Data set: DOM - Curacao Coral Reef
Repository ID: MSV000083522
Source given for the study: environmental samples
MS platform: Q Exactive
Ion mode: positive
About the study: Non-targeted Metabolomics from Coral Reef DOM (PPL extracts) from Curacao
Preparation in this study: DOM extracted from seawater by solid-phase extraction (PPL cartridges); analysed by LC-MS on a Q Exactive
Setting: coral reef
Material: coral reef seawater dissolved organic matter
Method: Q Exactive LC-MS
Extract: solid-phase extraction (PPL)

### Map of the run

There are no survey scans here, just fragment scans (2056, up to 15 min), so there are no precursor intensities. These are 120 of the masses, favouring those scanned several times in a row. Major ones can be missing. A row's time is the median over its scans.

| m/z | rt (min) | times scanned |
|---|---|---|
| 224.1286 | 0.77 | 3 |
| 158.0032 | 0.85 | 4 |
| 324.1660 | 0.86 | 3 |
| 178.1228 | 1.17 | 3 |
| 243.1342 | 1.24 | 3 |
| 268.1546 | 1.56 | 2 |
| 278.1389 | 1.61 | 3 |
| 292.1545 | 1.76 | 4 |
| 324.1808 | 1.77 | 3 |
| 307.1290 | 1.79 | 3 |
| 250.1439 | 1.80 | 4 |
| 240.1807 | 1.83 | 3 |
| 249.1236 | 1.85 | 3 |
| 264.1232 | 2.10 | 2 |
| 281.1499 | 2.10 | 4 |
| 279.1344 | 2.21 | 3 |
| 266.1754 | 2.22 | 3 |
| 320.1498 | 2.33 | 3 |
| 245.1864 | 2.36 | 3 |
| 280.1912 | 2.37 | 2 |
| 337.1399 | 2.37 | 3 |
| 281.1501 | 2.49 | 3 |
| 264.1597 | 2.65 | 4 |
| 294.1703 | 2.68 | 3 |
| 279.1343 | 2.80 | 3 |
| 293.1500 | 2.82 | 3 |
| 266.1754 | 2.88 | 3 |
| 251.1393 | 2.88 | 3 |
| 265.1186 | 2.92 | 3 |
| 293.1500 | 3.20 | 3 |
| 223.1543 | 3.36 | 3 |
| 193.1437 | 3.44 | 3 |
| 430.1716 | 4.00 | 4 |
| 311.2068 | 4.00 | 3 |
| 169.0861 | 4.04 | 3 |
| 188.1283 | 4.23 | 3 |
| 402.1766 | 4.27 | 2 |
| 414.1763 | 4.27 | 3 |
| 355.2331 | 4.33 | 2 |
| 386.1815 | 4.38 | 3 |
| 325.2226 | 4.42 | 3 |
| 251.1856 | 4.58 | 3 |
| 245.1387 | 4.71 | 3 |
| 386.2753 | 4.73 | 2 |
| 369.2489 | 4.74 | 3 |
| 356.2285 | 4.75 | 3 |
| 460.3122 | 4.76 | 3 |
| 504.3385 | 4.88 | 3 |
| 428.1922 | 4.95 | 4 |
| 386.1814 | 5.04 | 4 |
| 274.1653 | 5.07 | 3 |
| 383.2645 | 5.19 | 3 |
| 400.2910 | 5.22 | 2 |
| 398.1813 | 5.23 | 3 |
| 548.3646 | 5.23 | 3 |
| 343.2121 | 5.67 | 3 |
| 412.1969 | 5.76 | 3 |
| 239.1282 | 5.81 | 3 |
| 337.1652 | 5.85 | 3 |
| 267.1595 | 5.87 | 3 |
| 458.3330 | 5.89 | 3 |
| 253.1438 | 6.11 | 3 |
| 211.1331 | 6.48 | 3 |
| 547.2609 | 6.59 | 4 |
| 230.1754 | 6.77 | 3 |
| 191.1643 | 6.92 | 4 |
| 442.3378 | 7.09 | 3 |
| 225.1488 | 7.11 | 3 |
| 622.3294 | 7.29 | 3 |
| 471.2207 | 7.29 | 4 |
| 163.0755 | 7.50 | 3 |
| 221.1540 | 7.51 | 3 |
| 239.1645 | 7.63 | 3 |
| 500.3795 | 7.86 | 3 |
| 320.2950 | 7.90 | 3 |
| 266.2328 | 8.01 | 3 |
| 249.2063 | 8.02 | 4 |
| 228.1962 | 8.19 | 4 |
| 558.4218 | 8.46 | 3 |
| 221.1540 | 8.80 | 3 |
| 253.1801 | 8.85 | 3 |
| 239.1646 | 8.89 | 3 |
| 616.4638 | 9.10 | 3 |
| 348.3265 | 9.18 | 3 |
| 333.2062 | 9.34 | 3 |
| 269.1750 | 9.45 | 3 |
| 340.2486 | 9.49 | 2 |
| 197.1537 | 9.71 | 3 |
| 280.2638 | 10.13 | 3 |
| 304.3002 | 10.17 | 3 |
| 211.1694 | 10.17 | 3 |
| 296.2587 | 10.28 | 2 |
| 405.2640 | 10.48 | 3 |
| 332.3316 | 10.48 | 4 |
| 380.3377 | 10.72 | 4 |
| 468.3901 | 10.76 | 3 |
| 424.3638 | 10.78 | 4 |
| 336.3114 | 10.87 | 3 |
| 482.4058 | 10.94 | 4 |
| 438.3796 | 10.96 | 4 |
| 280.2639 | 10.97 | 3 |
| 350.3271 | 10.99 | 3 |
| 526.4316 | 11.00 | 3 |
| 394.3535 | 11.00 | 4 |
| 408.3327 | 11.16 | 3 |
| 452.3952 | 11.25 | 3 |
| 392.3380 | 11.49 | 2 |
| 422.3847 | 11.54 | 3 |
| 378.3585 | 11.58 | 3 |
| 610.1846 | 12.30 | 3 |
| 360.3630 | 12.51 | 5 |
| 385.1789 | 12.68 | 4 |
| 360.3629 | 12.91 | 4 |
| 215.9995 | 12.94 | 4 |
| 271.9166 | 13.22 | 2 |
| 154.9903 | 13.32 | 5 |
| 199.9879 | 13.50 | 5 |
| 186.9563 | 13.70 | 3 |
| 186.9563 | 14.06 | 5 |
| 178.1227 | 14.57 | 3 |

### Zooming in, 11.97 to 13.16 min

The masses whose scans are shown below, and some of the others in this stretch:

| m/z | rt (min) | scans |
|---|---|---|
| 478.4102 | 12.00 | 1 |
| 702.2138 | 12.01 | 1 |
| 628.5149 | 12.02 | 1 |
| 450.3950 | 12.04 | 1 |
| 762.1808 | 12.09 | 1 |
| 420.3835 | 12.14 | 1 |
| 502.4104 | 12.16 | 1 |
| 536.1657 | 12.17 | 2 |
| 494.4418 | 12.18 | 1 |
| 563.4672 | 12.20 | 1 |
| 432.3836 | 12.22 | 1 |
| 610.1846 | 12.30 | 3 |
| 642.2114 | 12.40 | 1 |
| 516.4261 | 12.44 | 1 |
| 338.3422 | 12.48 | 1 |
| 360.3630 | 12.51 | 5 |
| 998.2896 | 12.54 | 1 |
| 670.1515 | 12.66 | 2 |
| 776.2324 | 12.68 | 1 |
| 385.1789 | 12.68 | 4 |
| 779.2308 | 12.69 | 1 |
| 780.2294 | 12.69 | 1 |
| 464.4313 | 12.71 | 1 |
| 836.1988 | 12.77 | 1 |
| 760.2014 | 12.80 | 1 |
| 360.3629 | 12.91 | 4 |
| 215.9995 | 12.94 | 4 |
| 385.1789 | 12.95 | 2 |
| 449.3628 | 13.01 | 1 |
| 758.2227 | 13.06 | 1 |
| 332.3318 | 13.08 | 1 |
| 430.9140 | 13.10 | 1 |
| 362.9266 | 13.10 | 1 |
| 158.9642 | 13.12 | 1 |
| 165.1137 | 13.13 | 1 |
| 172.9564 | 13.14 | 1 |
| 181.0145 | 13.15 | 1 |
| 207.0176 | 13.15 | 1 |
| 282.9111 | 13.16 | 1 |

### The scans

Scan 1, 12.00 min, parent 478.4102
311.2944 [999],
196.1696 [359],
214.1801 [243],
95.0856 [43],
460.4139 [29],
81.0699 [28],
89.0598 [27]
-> Ion formula C26H56NO6+; adduct and structure open. Much of the strong signal is not assigned to this ion.

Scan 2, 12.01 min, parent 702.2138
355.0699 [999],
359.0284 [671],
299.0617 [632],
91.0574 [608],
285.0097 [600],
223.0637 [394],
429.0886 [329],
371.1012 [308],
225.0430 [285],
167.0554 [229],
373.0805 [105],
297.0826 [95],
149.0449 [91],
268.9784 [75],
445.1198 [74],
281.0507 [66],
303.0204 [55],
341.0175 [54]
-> Reads as siloxane background ion. Confidence 0.95.

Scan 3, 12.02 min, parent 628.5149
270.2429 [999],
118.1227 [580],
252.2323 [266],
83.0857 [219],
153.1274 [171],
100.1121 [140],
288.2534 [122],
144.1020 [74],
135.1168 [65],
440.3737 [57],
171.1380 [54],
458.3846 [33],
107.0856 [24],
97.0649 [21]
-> Ion C36H70NO7+, likely [M+H]+ of C36H69NO7; structure open. Confidence 0.99.
Peak assignments: 83.0857: C6H11+; 100.1121: C6H14N+; 118.1227: C6H16NO+; 135.1168: C10H15+; 144.1020: C7H14NO2+; 153.1274: C10H17O+; 171.1380: C10H19O2+; 252.2323: C16H30NO+; 270.2429: C16H32NO2+; 288.2534: C16H34NO3+; 440.3737: C26H50NO4+ loss of C10H20O3
Structure candidates for C36H69NO7 [M+H]+, most likely first: 16% CCCCCCCC(O)CC(=O)OC(CCCCCCC)CC(=O)OC(CCCCCCC)CC(=O)NC(CO)CC(C)C (in silico); 84% not listed

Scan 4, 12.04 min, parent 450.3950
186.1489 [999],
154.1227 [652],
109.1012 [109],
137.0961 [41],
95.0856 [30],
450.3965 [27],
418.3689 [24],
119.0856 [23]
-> Ion formula C28H52NO3+; adduct and structure open. Confidence 1.00.
Peak assignments: 109.1012: C8H13+; 137.0961: C9H13O+; 154.1227: C9H16NO+; 186.1489: C10H20NO2+; 450.3965: C28H52NO3+ (precursor)

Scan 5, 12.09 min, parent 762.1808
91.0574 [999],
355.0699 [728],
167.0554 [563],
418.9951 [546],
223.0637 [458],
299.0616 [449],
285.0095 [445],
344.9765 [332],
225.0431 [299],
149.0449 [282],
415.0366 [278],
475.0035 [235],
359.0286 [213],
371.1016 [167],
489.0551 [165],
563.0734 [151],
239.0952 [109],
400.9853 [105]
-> Reads as siloxane background ion. Confidence 0.95.

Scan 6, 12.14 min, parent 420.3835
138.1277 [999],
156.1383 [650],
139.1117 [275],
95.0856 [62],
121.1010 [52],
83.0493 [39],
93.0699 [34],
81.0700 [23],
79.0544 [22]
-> Ion formula C27H50NO2+; adduct and structure open. Confidence 0.97.
Peak assignments: 95.0856: C7H11+; 121.1010: C9H13+; 138.1277: C9H16N+; 139.1117: C9H15O+; 156.1383: C9H18NO+

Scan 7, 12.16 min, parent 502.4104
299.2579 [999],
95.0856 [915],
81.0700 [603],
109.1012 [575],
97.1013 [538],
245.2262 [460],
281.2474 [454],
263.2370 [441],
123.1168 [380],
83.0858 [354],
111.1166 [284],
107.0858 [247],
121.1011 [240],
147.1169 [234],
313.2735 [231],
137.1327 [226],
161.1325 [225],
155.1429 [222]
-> Ion C28H56NO6+, likely [M+NH4]+ of C28H52O6; structure open. Confidence 0.85.
Peak assignments: 81.0700: C6H9+; 83.0858: C6H11+; 95.0856: C7H11+; 97.1013: C7H13+; 107.0858: C8H11+; 109.1012: C8H13+; 111.1166: C8H15+; 121.1011: C9H13+; 123.1168: C9H15+; 137.1327: C10H17+; 147.1169: C11H15+; 155.1429: C10H19O+; 161.1325: C12H17+; 245.2262: C18H29+; 263.2370: C18H31O+; 281.2474: C18H33O2+; 299.2579: C18H35O3+; 313.2735: C19H37O3+ loss of C9H19NO3

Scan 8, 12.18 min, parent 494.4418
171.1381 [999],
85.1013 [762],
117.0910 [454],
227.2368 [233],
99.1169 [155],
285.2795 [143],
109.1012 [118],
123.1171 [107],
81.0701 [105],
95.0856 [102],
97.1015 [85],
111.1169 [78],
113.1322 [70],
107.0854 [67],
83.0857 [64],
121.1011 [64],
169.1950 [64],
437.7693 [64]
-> Ion C27H60NO6+, likely [M+NH4]+ of C27H56O6; structure open. This scan alone may not settle the call. Confidence 0.90.
Peak assignments: 81.0701: C6H9+; 83.0857: C6H11+; 85.1013: C6H13+; 95.0856: C7H11+; 97.1015: C7H13+; 99.1169: C7H15+; 107.0854: C8H11+; 109.1012: C8H13+; 111.1169: C8H15+; 113.1322: C8H17+; 117.0910: C6H13O2+; 121.1011: C9H13+; 123.1171: C9H15+; 169.1950: C12H25+; 171.1381: C10H19O2+; 227.2368: C15H31O+
Structure candidates for C27H56O6 [M+NH4]+, most likely first: 18% CCCCCCCCCCCCOCC(C)OCC(C)OCC(C)OCC(C)OCC(C)O (in silico); 7% CCCCCCCCCCCCOC(C)COC(C)COC(C)COC(C)COC(C)CO; 75% not listed

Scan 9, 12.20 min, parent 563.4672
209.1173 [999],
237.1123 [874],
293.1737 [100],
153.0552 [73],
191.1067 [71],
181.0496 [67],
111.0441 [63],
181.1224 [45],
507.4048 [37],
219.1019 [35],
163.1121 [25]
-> Ion C35H63O5+, likely [M+H]+ of C35H62O5; structure open. Confidence 0.97.
Peak assignments: 111.0441: C6H7O2+; 153.0552: C8H9O3+; 181.0496: C9H9O4+; 181.1224: C11H17O2+; 191.1067: C12H15O2+; 209.1173: C12H17O3+; 237.1123: C13H17O4+

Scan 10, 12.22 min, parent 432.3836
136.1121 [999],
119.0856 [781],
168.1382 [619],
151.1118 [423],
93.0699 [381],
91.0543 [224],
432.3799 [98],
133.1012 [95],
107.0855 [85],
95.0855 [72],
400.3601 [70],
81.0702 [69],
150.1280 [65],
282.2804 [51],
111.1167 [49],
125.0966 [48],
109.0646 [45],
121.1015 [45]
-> Ion C28H50NO2+, likely [M+H]+ of C28H49NO2; structure open. Confidence 0.73.
Peak assignments: 81.0702: C6H9+; 91.0543: C7H7+; 93.0699: C7H9+; 95.0855: C7H11+; 107.0855: C8H11+; 109.0646: C7H9O+; 111.1167: C8H15+; 119.0856: C9H11+; 121.1015: C9H13+; 125.0966: C8H13O+; 133.1012: C10H13+; 136.1121: C9H14N+; 150.1280: C10H16N+; 151.1118: C10H15O+; 168.1382: C10H18NO+; 432.3799: C28H50NO2+ (precursor)

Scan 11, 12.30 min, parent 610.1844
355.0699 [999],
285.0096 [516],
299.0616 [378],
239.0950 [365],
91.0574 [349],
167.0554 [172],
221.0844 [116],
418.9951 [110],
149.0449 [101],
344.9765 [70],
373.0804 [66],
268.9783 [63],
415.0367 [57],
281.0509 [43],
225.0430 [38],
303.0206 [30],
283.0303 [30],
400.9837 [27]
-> Reads as siloxane background ion. Confidence 0.95.

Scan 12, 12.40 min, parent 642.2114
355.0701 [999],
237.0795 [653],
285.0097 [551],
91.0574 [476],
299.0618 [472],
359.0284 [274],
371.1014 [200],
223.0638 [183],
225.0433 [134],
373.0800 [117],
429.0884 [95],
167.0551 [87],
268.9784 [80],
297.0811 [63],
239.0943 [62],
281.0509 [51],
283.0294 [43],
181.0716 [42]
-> Reads as siloxane background ion. Confidence 0.95.

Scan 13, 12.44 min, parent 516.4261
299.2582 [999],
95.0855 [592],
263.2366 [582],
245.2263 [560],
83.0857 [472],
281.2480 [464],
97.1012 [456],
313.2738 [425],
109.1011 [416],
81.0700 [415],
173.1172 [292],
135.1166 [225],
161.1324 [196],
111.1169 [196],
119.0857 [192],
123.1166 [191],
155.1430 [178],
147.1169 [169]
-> Ion C29H58NO6+, likely [M+NH4]+ of C29H54O6; structure open. Confidence 0.97.
Peak assignments: 81.0700: C6H9+; 83.0857: C6H11+; 95.0855: C7H11+; 97.1012: C7H13+; 109.1011: C8H13+; 111.1169: C8H15+; 119.0857: C9H11+; 123.1166: C9H15+; 135.1166: C10H15+; 147.1169: C11H15+; 155.1430: C10H19O+; 161.1324: C12H17+; 173.1172: C9H17O3+; 245.2263: C18H29+; 263.2366: C18H31O+; 281.2480: C18H33O2+; 299.2582: C18H35O3+; 313.2738: C19H37O3+

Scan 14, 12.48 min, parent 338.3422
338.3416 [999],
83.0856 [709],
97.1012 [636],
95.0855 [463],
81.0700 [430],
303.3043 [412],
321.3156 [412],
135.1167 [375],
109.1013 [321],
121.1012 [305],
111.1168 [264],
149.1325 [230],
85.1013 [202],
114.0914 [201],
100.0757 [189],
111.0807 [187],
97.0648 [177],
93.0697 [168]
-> Ion C22H44NO+, likely [M+H]+ of C22H43NO; structure open. Confidence 0.98.
Peak assignments: 81.0700: C6H9+; 83.0856: C6H11+; 85.1013: C6H13+; 93.0697: C7H9+; 95.0855: C7H11+; 97.0648: C6H9O+; 97.1012: C7H13+; 100.0757: C5H10NO+; 109.1013: C8H13+; 111.0807: C7H11O+; 111.1168: C8H15+; 114.0914: C6H12NO+; 121.1012: C9H13+; 135.1167: C10H15+; 149.1325: C11H17+; 303.3043: C22H39+ loss of H2O + NH3; 321.3156: C22H41O+ loss of NH3; 338.3416: C22H44NO+ (precursor)

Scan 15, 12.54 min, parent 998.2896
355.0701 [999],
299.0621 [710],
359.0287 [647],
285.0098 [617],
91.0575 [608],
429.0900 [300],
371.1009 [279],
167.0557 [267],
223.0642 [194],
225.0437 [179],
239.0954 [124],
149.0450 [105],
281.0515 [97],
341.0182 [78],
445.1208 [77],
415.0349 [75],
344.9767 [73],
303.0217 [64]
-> Reads as siloxane background ion. Confidence 0.95.

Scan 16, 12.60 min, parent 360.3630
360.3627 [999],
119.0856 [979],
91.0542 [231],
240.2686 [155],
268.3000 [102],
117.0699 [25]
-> Ion formula C25H46N+; adduct and structure open. Confidence 1.00.
Peak assignments: 91.0542: C7H7+; 119.0856: C9H11+; 240.2686: C16H34N+ loss of C9H12; 268.3000: C18H38N+ loss of C7H8; 360.3627: C25H46N+ (precursor)

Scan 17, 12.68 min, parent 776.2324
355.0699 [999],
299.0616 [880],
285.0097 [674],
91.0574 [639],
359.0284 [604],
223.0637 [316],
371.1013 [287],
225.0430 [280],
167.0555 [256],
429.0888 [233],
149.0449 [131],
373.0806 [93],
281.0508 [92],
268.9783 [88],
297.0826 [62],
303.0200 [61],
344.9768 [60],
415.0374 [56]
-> Reads as siloxane background ion. Confidence 0.95.

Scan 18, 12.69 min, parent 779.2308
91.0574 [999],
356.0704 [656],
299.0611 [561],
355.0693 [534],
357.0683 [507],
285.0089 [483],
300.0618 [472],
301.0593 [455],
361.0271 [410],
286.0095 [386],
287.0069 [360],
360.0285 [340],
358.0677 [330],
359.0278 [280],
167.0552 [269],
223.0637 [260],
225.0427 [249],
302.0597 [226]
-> No confident match or formula.

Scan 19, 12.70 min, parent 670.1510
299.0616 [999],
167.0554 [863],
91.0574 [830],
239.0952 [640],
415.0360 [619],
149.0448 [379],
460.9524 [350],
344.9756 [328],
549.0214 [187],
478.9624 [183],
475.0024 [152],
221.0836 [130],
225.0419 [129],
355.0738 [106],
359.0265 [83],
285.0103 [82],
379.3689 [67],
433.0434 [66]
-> Reads as siloxane background ion. Confidence 0.95.

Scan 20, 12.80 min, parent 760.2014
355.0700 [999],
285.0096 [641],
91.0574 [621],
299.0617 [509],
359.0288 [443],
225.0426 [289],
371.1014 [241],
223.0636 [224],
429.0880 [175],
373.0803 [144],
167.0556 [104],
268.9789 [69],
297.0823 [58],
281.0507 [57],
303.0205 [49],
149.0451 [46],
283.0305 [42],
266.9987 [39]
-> Reads as siloxane background ion. Confidence 0.95.

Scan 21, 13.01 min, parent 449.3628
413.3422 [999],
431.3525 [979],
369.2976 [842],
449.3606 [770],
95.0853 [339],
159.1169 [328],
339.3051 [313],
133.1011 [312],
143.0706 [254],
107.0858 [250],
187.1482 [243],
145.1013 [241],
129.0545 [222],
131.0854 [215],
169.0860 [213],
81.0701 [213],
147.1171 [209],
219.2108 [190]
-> Ion formula C28H49O4+; adduct and structure open. Confidence 1.00.
Peak assignments: 81.0701: C6H9+; 95.0853: C7H11+; 107.0858: C8H11+; 129.0545: C6H9O3+; 131.0854: C10H11+; 133.1011: C10H13+; 143.0706: C7H11O3+; 145.1013: C11H13+; 147.1171: C11H15+; 159.1169: C12H15+; 169.0860: C9H13O3+; 187.1482: C14H19+; 219.2108: C16H27+; 339.3051: C25H39+; 413.3422: C28H45O2+ loss of 2 H2O; 431.3525: C28H47O3+ loss of H2O; 449.3606: C28H49O4+ (precursor)
Structure candidates for C28H48O4 [M+H]+, most likely first: 12% Typhasterol, CC(C)C(C)C(O)C(O)C(C)C1CCC2C3CC(=O)C4CC(O)CCC4(C)C3CCC12C; 88% not listed

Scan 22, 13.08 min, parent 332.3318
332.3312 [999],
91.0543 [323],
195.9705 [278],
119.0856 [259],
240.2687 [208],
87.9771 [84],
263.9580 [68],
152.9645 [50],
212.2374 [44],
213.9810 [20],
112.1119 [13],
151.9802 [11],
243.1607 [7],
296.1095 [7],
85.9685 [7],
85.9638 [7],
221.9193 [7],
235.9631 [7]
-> [M]+ of C23H42N; a weak lead is Benzyl-dimethyl-tetradecylammonium, CCCCCCCCCCCCCC[N+](C)(C)Cc1ccccc1 or something close to it. Confidence 0.53.
Peak assignments: 91.0543: C7H7+; 119.0856: C9H11+; 212.2374: C14H30N+ loss of C9H12; 240.2687: C16H34N+ loss of C7H8; 332.3312: C23H42N+ (precursor)

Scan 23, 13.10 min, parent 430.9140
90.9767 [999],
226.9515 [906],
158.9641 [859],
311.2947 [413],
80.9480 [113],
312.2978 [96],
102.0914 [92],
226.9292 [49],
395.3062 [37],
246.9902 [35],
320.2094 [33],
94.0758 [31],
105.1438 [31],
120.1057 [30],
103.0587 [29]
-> Reads as salt cluster ion. Confidence 0.84.

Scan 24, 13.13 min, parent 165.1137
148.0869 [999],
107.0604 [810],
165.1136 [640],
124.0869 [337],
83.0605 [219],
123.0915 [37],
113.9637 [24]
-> Ion formula C8H13N4+; adduct and structure open. Confidence 1.00.
Peak assignments: 83.0605: C4H7N2+ loss of C4H6N2; 107.0604: C6H7N2+ loss of C2H6N2; 124.0869: C6H10N3+ loss of C2H3N; 148.0869: C8H10N3+ loss of NH3; 165.1136: C8H13N4+ (precursor)

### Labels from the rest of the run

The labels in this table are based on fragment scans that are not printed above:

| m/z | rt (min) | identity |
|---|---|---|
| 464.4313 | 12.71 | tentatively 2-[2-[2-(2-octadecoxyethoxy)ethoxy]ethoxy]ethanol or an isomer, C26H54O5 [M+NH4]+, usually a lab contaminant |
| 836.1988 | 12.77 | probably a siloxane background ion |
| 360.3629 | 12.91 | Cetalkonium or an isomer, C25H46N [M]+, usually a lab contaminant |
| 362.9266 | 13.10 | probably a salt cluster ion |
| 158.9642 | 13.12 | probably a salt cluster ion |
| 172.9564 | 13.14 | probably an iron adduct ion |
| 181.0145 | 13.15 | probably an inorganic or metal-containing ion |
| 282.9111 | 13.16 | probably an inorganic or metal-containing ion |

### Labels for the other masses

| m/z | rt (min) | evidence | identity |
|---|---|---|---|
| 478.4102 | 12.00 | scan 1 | probably C26H56NO6+ (the spectrum may be mixed) |
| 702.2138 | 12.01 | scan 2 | probably a siloxane background ion |
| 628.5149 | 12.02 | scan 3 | probably C36H69NO7 [M+H]+ |
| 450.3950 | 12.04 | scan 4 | C28H52NO3+ |
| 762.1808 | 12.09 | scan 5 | probably a siloxane background ion |
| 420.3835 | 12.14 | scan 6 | C27H50NO2+ |
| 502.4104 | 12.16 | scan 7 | probably C28H52O6 [M+NH4]+ |
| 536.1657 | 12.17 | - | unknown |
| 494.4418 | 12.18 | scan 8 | probably C27H56O6 [M+NH4]+ |
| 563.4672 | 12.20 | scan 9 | probably C35H62O5 [M+H]+ |
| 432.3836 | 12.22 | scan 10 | probably C28H49NO2 [M+H]+ |
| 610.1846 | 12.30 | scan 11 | probably a siloxane background ion |
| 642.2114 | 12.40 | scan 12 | probably a siloxane background ion |
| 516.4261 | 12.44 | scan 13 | probably C29H54O6 [M+NH4]+ |
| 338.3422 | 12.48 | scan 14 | probably C22H43NO [M+H]+ |
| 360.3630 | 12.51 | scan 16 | C25H46N+ |
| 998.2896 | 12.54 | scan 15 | probably a siloxane background ion |
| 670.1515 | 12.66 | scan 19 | probably a siloxane background ion |
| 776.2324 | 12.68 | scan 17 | probably a siloxane background ion |
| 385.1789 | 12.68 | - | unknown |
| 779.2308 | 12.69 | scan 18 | unknown |
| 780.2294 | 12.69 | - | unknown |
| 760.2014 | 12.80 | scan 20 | probably a siloxane background ion |
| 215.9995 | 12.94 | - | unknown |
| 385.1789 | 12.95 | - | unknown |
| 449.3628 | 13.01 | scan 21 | C28H49O4+ |
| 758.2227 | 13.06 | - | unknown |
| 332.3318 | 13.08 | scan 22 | tentatively Benzyl-dimethyl-tetradecylammonium or an isomer, C23H42N [M]+, usually a lab contaminant |
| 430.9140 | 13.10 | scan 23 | probably a salt cluster ion |
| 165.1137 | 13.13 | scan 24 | C8H13N4+ |
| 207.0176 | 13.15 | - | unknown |